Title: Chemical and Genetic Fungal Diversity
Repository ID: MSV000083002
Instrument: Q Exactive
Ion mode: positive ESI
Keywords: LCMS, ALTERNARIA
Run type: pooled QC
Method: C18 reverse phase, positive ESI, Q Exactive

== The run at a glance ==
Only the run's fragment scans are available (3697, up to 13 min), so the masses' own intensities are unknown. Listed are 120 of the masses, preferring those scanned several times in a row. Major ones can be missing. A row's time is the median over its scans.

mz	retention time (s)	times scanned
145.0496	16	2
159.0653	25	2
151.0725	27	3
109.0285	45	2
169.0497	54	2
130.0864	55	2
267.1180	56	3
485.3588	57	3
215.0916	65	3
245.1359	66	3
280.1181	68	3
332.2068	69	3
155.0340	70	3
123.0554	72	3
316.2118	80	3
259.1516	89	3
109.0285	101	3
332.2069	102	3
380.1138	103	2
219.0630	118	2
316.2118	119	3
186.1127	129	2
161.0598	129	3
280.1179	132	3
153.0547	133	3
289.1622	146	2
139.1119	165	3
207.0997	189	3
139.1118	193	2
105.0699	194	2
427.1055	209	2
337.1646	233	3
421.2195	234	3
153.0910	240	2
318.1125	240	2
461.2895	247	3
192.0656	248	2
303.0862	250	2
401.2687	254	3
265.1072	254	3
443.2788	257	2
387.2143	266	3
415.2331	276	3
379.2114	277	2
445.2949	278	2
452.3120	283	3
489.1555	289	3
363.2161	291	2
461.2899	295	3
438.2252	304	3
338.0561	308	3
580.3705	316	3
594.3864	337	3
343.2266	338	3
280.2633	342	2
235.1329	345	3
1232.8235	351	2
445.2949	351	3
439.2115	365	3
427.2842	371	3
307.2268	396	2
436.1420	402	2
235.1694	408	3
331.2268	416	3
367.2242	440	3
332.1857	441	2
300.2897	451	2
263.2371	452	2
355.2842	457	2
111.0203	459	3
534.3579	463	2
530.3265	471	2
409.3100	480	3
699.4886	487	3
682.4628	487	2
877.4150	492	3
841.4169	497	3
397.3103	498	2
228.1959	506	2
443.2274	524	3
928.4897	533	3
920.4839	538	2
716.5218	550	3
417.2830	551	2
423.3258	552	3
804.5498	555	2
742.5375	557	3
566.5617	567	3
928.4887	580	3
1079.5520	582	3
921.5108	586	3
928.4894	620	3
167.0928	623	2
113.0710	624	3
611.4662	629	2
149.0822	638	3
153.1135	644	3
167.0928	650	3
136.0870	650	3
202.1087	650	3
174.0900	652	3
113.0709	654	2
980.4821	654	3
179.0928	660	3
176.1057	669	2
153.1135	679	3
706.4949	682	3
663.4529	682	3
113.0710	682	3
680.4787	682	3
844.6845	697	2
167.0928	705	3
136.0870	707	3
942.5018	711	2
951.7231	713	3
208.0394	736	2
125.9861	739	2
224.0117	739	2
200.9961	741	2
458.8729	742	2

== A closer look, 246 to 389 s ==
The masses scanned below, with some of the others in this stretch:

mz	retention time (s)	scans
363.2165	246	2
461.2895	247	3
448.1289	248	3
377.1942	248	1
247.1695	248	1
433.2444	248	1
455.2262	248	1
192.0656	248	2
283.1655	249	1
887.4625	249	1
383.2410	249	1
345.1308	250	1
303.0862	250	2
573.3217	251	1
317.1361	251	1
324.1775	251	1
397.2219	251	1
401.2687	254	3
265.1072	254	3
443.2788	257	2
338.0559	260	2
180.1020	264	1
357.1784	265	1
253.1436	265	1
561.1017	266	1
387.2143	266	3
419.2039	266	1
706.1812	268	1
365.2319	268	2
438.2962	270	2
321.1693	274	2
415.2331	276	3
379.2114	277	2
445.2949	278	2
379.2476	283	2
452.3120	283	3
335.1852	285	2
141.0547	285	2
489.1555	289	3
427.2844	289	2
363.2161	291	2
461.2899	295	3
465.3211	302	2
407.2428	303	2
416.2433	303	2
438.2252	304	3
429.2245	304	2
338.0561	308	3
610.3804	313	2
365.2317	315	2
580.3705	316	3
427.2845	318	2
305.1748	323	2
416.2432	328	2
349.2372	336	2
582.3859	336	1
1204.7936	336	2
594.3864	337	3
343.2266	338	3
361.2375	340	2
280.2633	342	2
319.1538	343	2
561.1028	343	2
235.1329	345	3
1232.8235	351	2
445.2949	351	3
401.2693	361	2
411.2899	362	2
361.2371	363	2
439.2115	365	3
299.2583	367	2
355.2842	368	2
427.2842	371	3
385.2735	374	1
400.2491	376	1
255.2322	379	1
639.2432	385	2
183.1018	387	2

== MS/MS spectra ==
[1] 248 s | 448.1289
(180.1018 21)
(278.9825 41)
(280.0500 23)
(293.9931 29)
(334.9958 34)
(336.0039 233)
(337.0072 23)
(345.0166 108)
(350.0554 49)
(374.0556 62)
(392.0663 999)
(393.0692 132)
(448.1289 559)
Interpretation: Likely metal adduct ion. Confidence 0.50.

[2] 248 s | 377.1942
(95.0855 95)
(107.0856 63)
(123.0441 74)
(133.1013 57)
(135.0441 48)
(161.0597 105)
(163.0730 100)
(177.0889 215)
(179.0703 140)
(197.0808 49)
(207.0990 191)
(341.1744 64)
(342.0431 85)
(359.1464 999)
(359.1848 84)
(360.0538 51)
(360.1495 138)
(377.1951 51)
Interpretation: Best ion formula, uncertain: C21H29O6+. Much of the strong signal is not assigned to this ion.

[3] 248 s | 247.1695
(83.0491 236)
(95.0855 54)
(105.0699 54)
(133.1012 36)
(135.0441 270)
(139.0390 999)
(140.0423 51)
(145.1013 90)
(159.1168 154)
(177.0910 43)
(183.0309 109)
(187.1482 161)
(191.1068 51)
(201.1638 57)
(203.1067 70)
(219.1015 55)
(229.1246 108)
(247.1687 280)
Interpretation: The ion is C16H23O2+.

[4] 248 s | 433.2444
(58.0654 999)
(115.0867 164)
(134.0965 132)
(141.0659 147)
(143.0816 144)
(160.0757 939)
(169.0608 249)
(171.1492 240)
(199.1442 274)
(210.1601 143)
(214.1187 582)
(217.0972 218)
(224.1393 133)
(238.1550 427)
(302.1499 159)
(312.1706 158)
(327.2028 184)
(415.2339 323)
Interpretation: [M+H]+ of C22H32N4O5; a weak lead is CC(C)CC1NC(=O)C(C)N(C)C(=O)CNC(=O)C(C(O)c2ccccc2)N(C)C1=O or something close to it. Confidence 0.66. Likely class: Carboxylic acids and derivatives.
Peaks:
415.2339 C22H31N4O4+
327.2028 C15H27N4O4+
312.1706 C18H22N3O2+
302.1499 C16H20N3O3+
238.1550 C12H20N3O2+
224.1393 C11H18N3O2+
217.0972 C12H13N2O2+
214.1187 C9H16N3O3+
210.1601 C11H20N3O+
199.1442 C10H19N2O2+
171.1492 C9H19N2O+
169.0608 C7H9N2O3+
160.0757 C10H10NO+
143.0816 C6H11N2O2+
141.0659 C6H9N2O2+
134.0965 C9H12N+
115.0867 C5H11N2O+
58.0654 C3H8N+

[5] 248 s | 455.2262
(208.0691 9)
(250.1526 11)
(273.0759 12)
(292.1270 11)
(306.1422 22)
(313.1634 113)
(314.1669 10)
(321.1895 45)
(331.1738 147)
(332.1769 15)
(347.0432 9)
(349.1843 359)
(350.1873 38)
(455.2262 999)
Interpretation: Elutes with scan 4, and together they fit one molecule, C22H32N4O5, as [M+H]+ there and [M+Na]+ here. [M+Na]+ of C22H32N4O5; a weak lead is CC(C)CC1NC(=O)C(C)N(C)C(=O)CNC(=O)C(C(O)c2ccccc2)N(C)C1=O or something close to it. Confidence 0.52.
Peaks:
455.2262 C22H32N4NaO5+ precursor
349.1843 C15H26N4NaO4+
331.1738 C15H24N4NaO3+
321.1895 C14H26N4NaO3+
313.1634 C15H22N4NaO2+
306.1422 C13H21N3NaO4+

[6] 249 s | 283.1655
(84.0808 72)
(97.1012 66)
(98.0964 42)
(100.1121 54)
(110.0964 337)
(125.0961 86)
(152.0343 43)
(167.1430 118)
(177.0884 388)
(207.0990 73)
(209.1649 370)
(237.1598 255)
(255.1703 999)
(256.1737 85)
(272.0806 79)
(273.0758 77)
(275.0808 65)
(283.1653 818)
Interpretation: Ion C14H23N2O4+, likely [M+H]+ of C14H22N2O4; structure open. Confidence 0.82. Likely class: Carboxylic acids and derivatives.
Peaks:
283.1653 C14H23N2O4+ precursor
255.1703 C13H23N2O3+
237.1598 C13H21N2O2+
209.1649 C12H21N2O+
167.1430 C11H19O+
152.0343 C7H6NO3+
125.0961 C8H13O+
110.0964 C7H12N+
100.1121 C6H14N+
98.0964 C6H12N+
97.1012 C7H13+
84.0808 C5H10N+

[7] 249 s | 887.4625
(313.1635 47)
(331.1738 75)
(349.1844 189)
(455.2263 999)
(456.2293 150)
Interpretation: Comes out with scan 4, and the two masses fit one molecule, C22H32N4O5, as [M+H]+ there and [2M+Na]+ here. [2M+Na]+ of C22H32N4O5; a weak lead is CC(C)CC1NC(=O)C(C)N(C)C(=O)CNC(=O)C(C(O)c2ccccc2)N(C)C1=O or something close to it. Confidence 0.59. Likely class: Carboxylic acids and derivatives. This ion alone may not settle the call.

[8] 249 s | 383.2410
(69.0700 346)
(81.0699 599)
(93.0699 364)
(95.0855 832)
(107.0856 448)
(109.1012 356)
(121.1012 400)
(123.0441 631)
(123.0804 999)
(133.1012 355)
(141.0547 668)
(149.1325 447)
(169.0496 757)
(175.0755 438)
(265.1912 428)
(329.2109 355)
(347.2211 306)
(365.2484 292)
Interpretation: Mass differences fit 2 H2O to 347.2211. By mass alone: 169.0496 C8H9O4+, 149.1325 C11H17+, 141.0547 C7H9O3+, 133.1012 C10H13+, 123.0804 C8H11O+, 123.0441 C7H7O2+, 121.1012 C9H13+, 109.1012 C8H13+, 107.0856 C8H11+, 95.0855 C7H11+, 93.0699 C7H9+, 81.0699 C6H9+, 69.0700 C5H9+. No confident formula. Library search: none.

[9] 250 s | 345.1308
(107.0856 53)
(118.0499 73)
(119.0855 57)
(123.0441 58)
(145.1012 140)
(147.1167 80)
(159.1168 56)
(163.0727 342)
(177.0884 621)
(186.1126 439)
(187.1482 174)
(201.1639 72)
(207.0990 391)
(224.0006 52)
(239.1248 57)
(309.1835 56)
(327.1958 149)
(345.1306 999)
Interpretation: Ion C17H22NaO6+, likely [M+Na]+ of C17H22O6; structure open. Confidence 0.81.
Peaks:
345.1306 C17H22NaO6+ precursor
207.0990 C10H16NaO3+
187.1482 C14H19+
177.0884 C9H14NaO2+
163.0727 C8H12NaO2+
159.1168 C12H15+
147.1167 C11H15+
145.1012 C11H13+
123.0441 C7H7O2+
119.0855 C9H11+
107.0856 C8H11+

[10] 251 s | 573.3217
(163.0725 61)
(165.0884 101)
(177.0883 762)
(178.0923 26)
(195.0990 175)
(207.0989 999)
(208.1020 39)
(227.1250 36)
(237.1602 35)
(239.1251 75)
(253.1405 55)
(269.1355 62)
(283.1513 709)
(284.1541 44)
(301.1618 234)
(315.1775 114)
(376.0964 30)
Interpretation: Best ion formula, uncertain: C36H45O6+. This ion alone may not settle the call. Much of the strong signal is not assigned to this ion.

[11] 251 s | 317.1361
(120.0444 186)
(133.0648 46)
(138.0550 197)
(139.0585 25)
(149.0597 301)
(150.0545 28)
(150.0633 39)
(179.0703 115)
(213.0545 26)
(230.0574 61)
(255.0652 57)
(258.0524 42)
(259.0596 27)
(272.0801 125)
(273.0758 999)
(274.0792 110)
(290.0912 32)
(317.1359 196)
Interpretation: Likely calcium adduct ion: CaC10H26N2O5Na+. Confidence 0.56.

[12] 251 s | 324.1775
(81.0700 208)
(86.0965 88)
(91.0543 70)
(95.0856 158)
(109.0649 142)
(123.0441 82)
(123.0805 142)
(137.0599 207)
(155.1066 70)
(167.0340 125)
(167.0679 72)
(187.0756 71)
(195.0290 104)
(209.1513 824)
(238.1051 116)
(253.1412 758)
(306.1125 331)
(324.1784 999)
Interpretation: Ion C15H27NNaO5+, likely [M+Na]+ of C15H27NO5; structure open. This scan alone may not settle the call. Confidence 0.75.
Peaks:
324.1784 C15H27NNaO5+ precursor
253.1412 C12H22NaO4+
238.1051 C10H17NNaO4+
209.1513 C11H22NaO2+
187.0756 C12H11O2+
167.0679 C7H12NaO3+
167.0340 C8H7O4+
155.1066 C9H15O2+
137.0599 C8H9O2+
123.0805 C8H11O+
123.0441 C7H7O2+
109.0649 C7H9O+
95.0856 C7H11+
91.0543 C7H7+
86.0965 C5H12N+
81.0700 C6H9+

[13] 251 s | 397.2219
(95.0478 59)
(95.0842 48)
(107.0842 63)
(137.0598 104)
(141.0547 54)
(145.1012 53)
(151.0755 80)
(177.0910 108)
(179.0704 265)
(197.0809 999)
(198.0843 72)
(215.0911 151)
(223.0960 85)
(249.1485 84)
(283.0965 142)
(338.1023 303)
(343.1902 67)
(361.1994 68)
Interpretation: Ion C21H33O7+, likely [M+H]+ of C21H32O7; structure open. Confidence 0.81.
Peaks:
343.1902 C21H27O4+
249.1485 C15H21O3+
223.0960 C12H15O4+
215.0911 C10H15O5+
197.0809 C10H13O4+
179.0704 C10H11O3+
177.0910 C11H13O2+
151.0755 C9H11O2+
145.1012 C11H13+
141.0547 C7H9O3+
137.0598 C8H9O2+

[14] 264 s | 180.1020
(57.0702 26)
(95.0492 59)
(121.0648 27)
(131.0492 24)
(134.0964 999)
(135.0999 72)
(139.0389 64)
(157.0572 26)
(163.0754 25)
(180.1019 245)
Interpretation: The ion is C10H14NO2+. Confidence 1.00. Likely class: Carboxylic acids and derivatives. Possibly formed in the source.
Peaks:
180.1019 C10H14NO2+ precursor
134.0964 C9H12N+
95.0492 C6H7O+

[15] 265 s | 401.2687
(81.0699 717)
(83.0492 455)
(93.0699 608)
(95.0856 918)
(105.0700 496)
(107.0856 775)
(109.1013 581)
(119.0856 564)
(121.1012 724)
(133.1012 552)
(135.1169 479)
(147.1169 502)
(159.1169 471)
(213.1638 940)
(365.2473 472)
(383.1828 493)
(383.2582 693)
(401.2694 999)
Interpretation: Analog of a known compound (COC(=O)C1(C)CCC2(C)CCC3(C)C(=C2C1)CC(=O)C1C2(C)CCC(O)C(C)(C)C2CCC13C); mass difference -84.0939, -C6H12. Formula C25H36O4, [M+H]+. The formula is firmer than the structure.
Peaks:
401.2694 C25H37O4+ precursor
213.1638 C16H21+
159.1169 C12H15+
147.1169 C11H15+
135.1169 C10H15+
133.1012 C10H13+
121.1012 C9H13+
119.0856 C9H11+
109.1013 C8H13+
107.0856 C8H11+
105.0700 C8H9+
95.0856 C7H11+
93.0699 C7H9+
83.0492 C5H7O+
81.0699 C6H9+

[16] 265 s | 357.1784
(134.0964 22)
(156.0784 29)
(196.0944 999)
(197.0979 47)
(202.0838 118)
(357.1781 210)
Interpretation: Ion C18H26N2NaO4+, likely [M+Na]+ of C18H26N2O4; structure open. Confidence 1.00. Likely class: Carboxylic acids and derivatives.
Structure candidates for C18H26N2O4 [M+Na]+, most likely first:
Simplicilliumtide H, CCC(C)C(NC(C)=O)C(=O)N(C)C(Cc1ccccc1)C(=O)O 28%
CC(=O)NC(CC(C)C)C(=O)N(C)C(Cc1ccccc1)C(=O)O (in silico) 10%
CC(NC(=O)C(C)(C)C)C(=O)N(C)C(Cc1ccccc1)C(=O)O 6%
something else 56%
Peaks:
357.1781 C18H26N2NaO4+ precursor
202.0838 C10H13NNaO2+
196.0944 C8H15NNaO3+

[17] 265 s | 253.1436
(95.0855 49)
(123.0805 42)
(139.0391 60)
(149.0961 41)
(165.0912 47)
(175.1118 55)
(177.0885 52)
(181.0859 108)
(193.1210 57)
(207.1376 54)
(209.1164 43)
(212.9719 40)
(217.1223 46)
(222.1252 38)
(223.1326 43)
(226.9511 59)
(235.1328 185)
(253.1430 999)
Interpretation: Ion C14H21O4+, likely [M+H]+ of C14H20O4; structure open. Confidence 0.93.
Structure candidates for C14H20O4 [M+H]+, most likely first:
CCC(C=C(C)c1cc(OC)c(C)c(=O)o1)CO 44%
Marinopyrone B, CCC(C=Cc1oc(=O)c(C)c(OC)c1C)CO 4%
something else 52%
Peaks:
253.1430 C14H21O4+ precursor
235.1328 C14H19O3+
223.1326 C13H19O3+
222.1252 C13H18O3+•
217.1223 C14H17O2+
209.1164 C12H17O3+
207.1376 C13H19O2+
181.0859 C10H13O3+
175.1118 C12H15O+
165.0912 C10H13O2+
149.0961 C10H13O+
139.0391 C7H7O3+
123.0805 C8H11O+
95.0855 C7H11+

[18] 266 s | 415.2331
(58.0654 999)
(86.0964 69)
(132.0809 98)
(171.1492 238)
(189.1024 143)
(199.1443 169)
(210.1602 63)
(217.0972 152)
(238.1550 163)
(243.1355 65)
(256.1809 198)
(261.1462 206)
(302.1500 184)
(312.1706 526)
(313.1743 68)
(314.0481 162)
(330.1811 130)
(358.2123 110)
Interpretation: C22H30N4O4, [M+H]+: Tentoxin or an isomer (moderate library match). CC(C)CC1NC(=O)C(C)N(C)C(=O)CNC(=O)C(=Cc2ccccc2)N(C)C1=O. Belongs to Carboxylic acids and derivatives.
Peaks:
358.2123 C20H28N3O3+
330.1811 C18H24N3O3+
312.1706 C18H22N3O2+
302.1500 C16H20N3O3+
256.1809 C16H22N3+
238.1550 C12H20N3O2+
217.0972 C12H13N2O2+
210.1602 C11H20N3O+
199.1443 C10H19N2O2+
189.1024 C11H13N2O+
171.1492 C9H19N2O+
132.0809 C9H10N+
86.0964 C5H12N+
58.0654 C3H8N+

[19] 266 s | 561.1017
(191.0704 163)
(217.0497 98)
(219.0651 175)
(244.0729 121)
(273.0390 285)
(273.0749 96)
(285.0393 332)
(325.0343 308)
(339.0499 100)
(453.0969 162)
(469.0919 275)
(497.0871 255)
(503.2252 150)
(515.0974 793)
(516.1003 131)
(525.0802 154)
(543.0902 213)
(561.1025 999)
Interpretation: Ion C29H21O12+, likely [M+H]+ of C29H20O12; structure open. Confidence 0.99.
Structure candidates for C29H20O12 [M+H]+, most likely first:
Alternarlactone B, COc1cc(O)c2c(c1)C1=CC(=O)C3(O)Oc4c(O)cc5oc(=O)c6c(O)cc(OC)cc6c5c4C3C1(C)OC2=O 11%
Verrulactone E, COc1cc(O)c2c(c1)C1=CC(=O)C3(O)c4c(OC)cc(O)c5c(=O)oc6cc(O)c(O)c(c6c45)C3C1(C)OC2=O 5%
something else 84%
Peaks:
561.1025 C29H21O12+ precursor
525.0802 C29H17O10+
515.0974 C28H19O10+
497.0871 C28H17O9+
469.0919 C27H17O8+
453.0969 C27H17O7+
339.0499 C18H11O7+
325.0343 C17H9O7+
285.0393 C15H9O6+
273.0749 C15H13O5+
273.0390 C14H9O6+
244.0729 C14H12O4+•
219.0651 C12H11O4+
217.0497 C12H9O4+
191.0704 C11H11O3+

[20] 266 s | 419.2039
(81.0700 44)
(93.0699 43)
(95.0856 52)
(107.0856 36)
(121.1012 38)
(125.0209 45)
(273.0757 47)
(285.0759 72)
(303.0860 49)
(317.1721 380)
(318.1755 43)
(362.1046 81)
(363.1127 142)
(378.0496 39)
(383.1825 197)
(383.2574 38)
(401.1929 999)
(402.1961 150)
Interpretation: Ion C21H32NaO7+, likely [M+Na]+ of C21H32O7; structure open. Confidence 0.95.
Peaks:
401.1929 C21H30NaO6+
317.1721 C17H26NaO4+
125.0209 C4H6NaO3+
95.0856 C7H11+
93.0699 C7H9+
81.0700 C6H9+

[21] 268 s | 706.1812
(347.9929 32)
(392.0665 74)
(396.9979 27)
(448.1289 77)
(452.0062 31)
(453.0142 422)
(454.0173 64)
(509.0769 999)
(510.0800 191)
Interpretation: C27H31F3N5O14+ fits the precursor's mass; [M+H]+ of C27H30F3N5O14. Structure not assigned.

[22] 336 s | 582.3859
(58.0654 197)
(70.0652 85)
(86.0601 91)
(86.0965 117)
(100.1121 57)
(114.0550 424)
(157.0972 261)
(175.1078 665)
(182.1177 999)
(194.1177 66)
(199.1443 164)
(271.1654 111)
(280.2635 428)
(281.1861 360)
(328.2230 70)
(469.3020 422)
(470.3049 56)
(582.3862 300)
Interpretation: Ion C29H52N5O7+, likely [M+H]+ of C29H51N5O7; structure open. Confidence 0.99. Likely class: Peptidomimetics.
Peaks:
582.3862 C29H52N5O7+ precursor
469.3020 C23H41N4O6+
328.2230 C16H30N3O4+
281.1861 C15H25N2O3+
280.2635 C18H34NO+
271.1654 C13H23N2O4+
199.1443 C10H19N2O2+
194.1177 C11H16NO2+
182.1177 C10H16NO2+
175.1078 C7H15N2O3+
157.0972 C7H13N2O2+
114.0550 C5H8NO2+
100.1121 C6H14N+
86.0965 C5H12N+
86.0601 C4H8NO+
70.0652 C4H8N+
58.0654 C3H8N+

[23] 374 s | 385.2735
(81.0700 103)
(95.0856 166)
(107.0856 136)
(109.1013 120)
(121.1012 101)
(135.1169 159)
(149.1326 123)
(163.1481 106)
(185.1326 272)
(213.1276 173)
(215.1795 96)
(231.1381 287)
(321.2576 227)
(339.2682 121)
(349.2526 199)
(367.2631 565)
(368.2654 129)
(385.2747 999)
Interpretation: The ion is C25H37O3+. Confidence 1.00.
Peaks:
385.2747 C25H37O3+ precursor
367.2631 C25H35O2+
349.2526 C25H33O+
339.2682 C24H35O+
321.2576 C24H33+
231.1381 C15H19O2+
215.1795 C16H23+
213.1276 C15H17O+
185.1326 C14H17+
163.1481 C12H19+
149.1326 C11H17+
135.1169 C10H15+
121.1012 C9H13+
109.1013 C8H13+
107.0856 C8H11+
95.0856 C7H11+
81.0700 C6H9+

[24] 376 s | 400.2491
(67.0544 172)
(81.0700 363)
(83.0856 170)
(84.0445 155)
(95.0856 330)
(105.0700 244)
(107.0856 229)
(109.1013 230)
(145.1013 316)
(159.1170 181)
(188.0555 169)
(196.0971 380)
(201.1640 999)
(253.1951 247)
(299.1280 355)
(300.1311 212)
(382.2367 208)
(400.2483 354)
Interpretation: Ion C24H34NO4+, likely [M+H]+ of C24H33NO4; structure open. Confidence 0.94.
Structure candidates for C24H33NO4 [M+H]+, most likely first:
Altersetin, CC=CC=CC1C=CC2CC(C)CCC2C1(C)C(O)=C1C(=O)NC(C(C)O)C1=O 23%
CC=CC=CC1C=CC2CC(C)CCC2C1(C)C(O)=C1C(=O)C(CO)N(C)C1=O 12%
something else 65%
Peaks:
400.2483 C24H34NO4+ precursor
382.2367 C24H32NO3+
299.1280 C18H19O4+
253.1951 C19H25+
201.1640 C15H21+
196.0971 C10H14NO3+
159.1170 C12H15+
145.1013 C11H13+
109.1013 C8H13+
107.0856 C8H11+
105.0700 C8H9+
95.0856 C7H11+
84.0445 C4H6NO+
83.0856 C6H11+
81.0700 C6H9+
67.0544 C5H7+

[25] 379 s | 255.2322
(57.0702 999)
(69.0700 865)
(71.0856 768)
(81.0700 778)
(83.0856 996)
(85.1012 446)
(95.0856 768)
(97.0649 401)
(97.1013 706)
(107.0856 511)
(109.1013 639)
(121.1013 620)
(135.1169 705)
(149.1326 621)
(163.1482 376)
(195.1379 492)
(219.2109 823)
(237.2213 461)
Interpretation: The ion is C16H31O2+. Confidence 1.00. Likely class: Fatty Acyls.
Peaks:
237.2213 C16H29O+
219.2109 C16H27+
135.1169 C10H15+
121.1013 C9H13+
109.1013 C8H13+
107.0856 C8H11+
97.1013 C7H13+
97.0649 C6H9O+
95.0856 C7H11+
85.1012 C6H13+
83.0856 C6H11+
81.0700 C6H9+
71.0856 C5H11+
69.0700 C5H9+
57.0702 C4H9+

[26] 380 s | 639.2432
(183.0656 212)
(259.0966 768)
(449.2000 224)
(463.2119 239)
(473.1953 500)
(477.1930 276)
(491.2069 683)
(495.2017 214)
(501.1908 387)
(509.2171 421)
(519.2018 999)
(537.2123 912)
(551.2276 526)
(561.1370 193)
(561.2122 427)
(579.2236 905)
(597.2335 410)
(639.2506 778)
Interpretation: C34H38O12, [M+H]+: CC(=O)OC1(C)C(=O)C2=COC3(C=C2C(=C2C(=O)C(C)(OC(C)=O)C(=O)C4=COC5(CCCC(C)O5)CC42)C1=O)CCCC(C)O3 or an isomer (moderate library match).
Peaks:
639.2506 C34H39O12+ precursor
597.2335 C32H37O11+
579.2236 C32H35O10+
561.2122 C32H33O9+
551.2276 C31H35O9+
537.2123 C30H33O9+
519.2018 C30H31O8+
509.2171 C29H33O8+
501.1908 C30H29O7+
495.2017 C28H31O8+
491.2069 C29H31O7+
473.1953 C29H29O6+
463.2119 C28H31O6+
259.0966 C15H15O4+

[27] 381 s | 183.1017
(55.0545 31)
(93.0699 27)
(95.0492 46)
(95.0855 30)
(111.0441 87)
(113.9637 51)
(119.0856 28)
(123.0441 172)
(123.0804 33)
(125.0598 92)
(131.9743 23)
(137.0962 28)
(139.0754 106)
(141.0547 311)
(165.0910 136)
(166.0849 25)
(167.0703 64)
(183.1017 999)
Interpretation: The ion is C10H15O3+. Possibly formed in the source. Confidence 1.00.
Peaks:
183.1017 C10H15O3+ precursor
167.0703 C9H11O3+
165.0910 C10H13O2+
141.0547 C7H9O3+
139.0754 C8H11O2+
137.0962 C9H13O+
125.0598 C7H9O2+
123.0804 C8H11O+
123.0441 C7H7O2+
119.0856 C9H11+
111.0441 C6H7O2+
95.0855 C7H11+
95.0492 C6H7O+
93.0699 C7H9+
55.0545 C4H7+

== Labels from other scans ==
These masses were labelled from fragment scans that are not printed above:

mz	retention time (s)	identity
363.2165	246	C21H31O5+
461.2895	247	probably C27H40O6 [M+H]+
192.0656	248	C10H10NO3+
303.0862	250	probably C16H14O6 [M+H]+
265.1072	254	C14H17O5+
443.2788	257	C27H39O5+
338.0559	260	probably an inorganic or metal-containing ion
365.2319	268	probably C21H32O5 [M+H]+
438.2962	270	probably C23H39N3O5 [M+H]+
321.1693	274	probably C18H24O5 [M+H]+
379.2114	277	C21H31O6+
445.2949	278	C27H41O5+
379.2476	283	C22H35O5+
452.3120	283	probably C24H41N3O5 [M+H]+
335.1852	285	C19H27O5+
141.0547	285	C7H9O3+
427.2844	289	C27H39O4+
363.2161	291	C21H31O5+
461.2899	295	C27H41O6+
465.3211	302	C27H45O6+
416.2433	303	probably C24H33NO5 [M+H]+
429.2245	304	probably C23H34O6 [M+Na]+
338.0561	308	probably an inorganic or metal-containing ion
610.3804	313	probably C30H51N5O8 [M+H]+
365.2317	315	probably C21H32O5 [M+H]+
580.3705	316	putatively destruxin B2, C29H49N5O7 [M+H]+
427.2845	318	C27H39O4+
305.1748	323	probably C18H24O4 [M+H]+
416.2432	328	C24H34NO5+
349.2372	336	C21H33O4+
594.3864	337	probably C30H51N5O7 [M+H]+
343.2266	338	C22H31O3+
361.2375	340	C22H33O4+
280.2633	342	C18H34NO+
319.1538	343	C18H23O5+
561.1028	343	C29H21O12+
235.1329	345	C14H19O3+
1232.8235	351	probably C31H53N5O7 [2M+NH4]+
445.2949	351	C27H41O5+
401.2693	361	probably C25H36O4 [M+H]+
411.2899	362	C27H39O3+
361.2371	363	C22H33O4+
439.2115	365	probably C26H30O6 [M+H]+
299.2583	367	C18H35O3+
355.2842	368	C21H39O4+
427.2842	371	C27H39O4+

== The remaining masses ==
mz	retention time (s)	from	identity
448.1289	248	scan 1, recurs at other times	probably a metal adduct ion (perhaps background, or a peak's tail)
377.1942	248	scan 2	tentatively C21H29O6+ (the spectrum may be mixed)
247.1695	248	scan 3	probably C16H23O2+
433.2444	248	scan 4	tentatively CC(C)CC1NC(=O)C(C)N(C)C(=O)CNC(=O)C(C(O)c2ccccc2)N(C)C1=O or an isomer, C22H32N4O5 [M+H]+
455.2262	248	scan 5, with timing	probably [M+Na]+ of the molecule that gives 433.2444 (C22H32N4O5)
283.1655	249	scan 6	probably C14H22N2O4 [M+H]+
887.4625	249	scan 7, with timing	probably [2M+Na]+ of the molecule that gives 433.2444 (C22H32N4O5)
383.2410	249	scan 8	unassigned
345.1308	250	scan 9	probably C17H22O6 [M+Na]+
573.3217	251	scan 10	tentatively C36H45O6+ (the spectrum may be mixed)
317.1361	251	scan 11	probably a calcium adduct ion
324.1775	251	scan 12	probably C15H27NO5 [M+Na]+
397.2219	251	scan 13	probably C21H32O7 [M+H]+
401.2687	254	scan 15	probably C25H36O4 [M+H]+
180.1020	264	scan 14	C10H14NO2+
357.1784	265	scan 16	probably C18H26N2O4 [M+Na]+
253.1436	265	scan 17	probably C14H20O4 [M+H]+
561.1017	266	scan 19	probably C29H20O12 [M+H]+
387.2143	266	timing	probably [M+Na]+ of the molecule that gives 365.2319 (C21H32O5)
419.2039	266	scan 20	probably C21H32O7 [M+Na]+
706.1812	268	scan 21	probably C27H30F3N5O14 [M+H]+
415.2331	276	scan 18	tentatively Tentoxin or an isomer, C22H30N4O4 [M+H]+
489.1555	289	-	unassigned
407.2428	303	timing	probably [M+H]+ of the molecule that gives 429.2245 (C23H34O6)
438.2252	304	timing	probably [M+Na]+ of the molecule that gives 416.2433 (C24H33NO5)
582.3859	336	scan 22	probably C29H51N5O7 [M+H]+
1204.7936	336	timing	probably [2M+NH4]+ of the molecule that gives 594.3864 (C30H51N5O7)
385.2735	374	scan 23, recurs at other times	C25H37O3+ (perhaps background, or a peak's tail)
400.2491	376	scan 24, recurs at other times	probably C24H33NO4 [M+H]+ (perhaps background, or a peak's tail)
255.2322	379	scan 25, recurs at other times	C16H31O2+ (perhaps background, or a peak's tail)
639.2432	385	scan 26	tentatively CC(=O)OC1(C)C(=O)C2=COC3(C=C2C(=C2C(=O)C(C)(OC(C)=O)C(=O)C4=COC5(CCCC(C)O5)CC42)C1=O)CCCC(C)O3 or an isomer, C34H38O12 [M+H]+
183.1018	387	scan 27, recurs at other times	C10H15O3+ (perhaps background, or a peak's tail)

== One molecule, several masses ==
- At 248 s, 3 masses probably come from one molecule, tentatively CC(C)CC1NC(=O)C(C)N(C)C(=O)CNC(=O)C(C(O)c2ccccc2)N(C)C1=O or an isomer (C22H32N4O5): 433.2444 [M+H]+, 455.2262 [M+Na]+ and 887.4625 [2M+Na]+.
- At 268 s, 2 masses probably come from one molecule, C21H32O5: 365.2319 [M+H]+ and 387.2143 [M+Na]+.
- At 303 s, 2 masses probably come from one molecule, C24H33NO5: 416.2433 [M+H]+ and 438.2252 [M+Na]+.
- At 304 s, 2 masses probably come from one molecule, C23H34O6: 429.2245 [M+Na]+ and 407.2428 [M+H]+.
- At 337 s, 2 masses probably come from one molecule, C30H51N5O7: 594.3864 [M+H]+ and 1204.7936 [2M+NH4]+.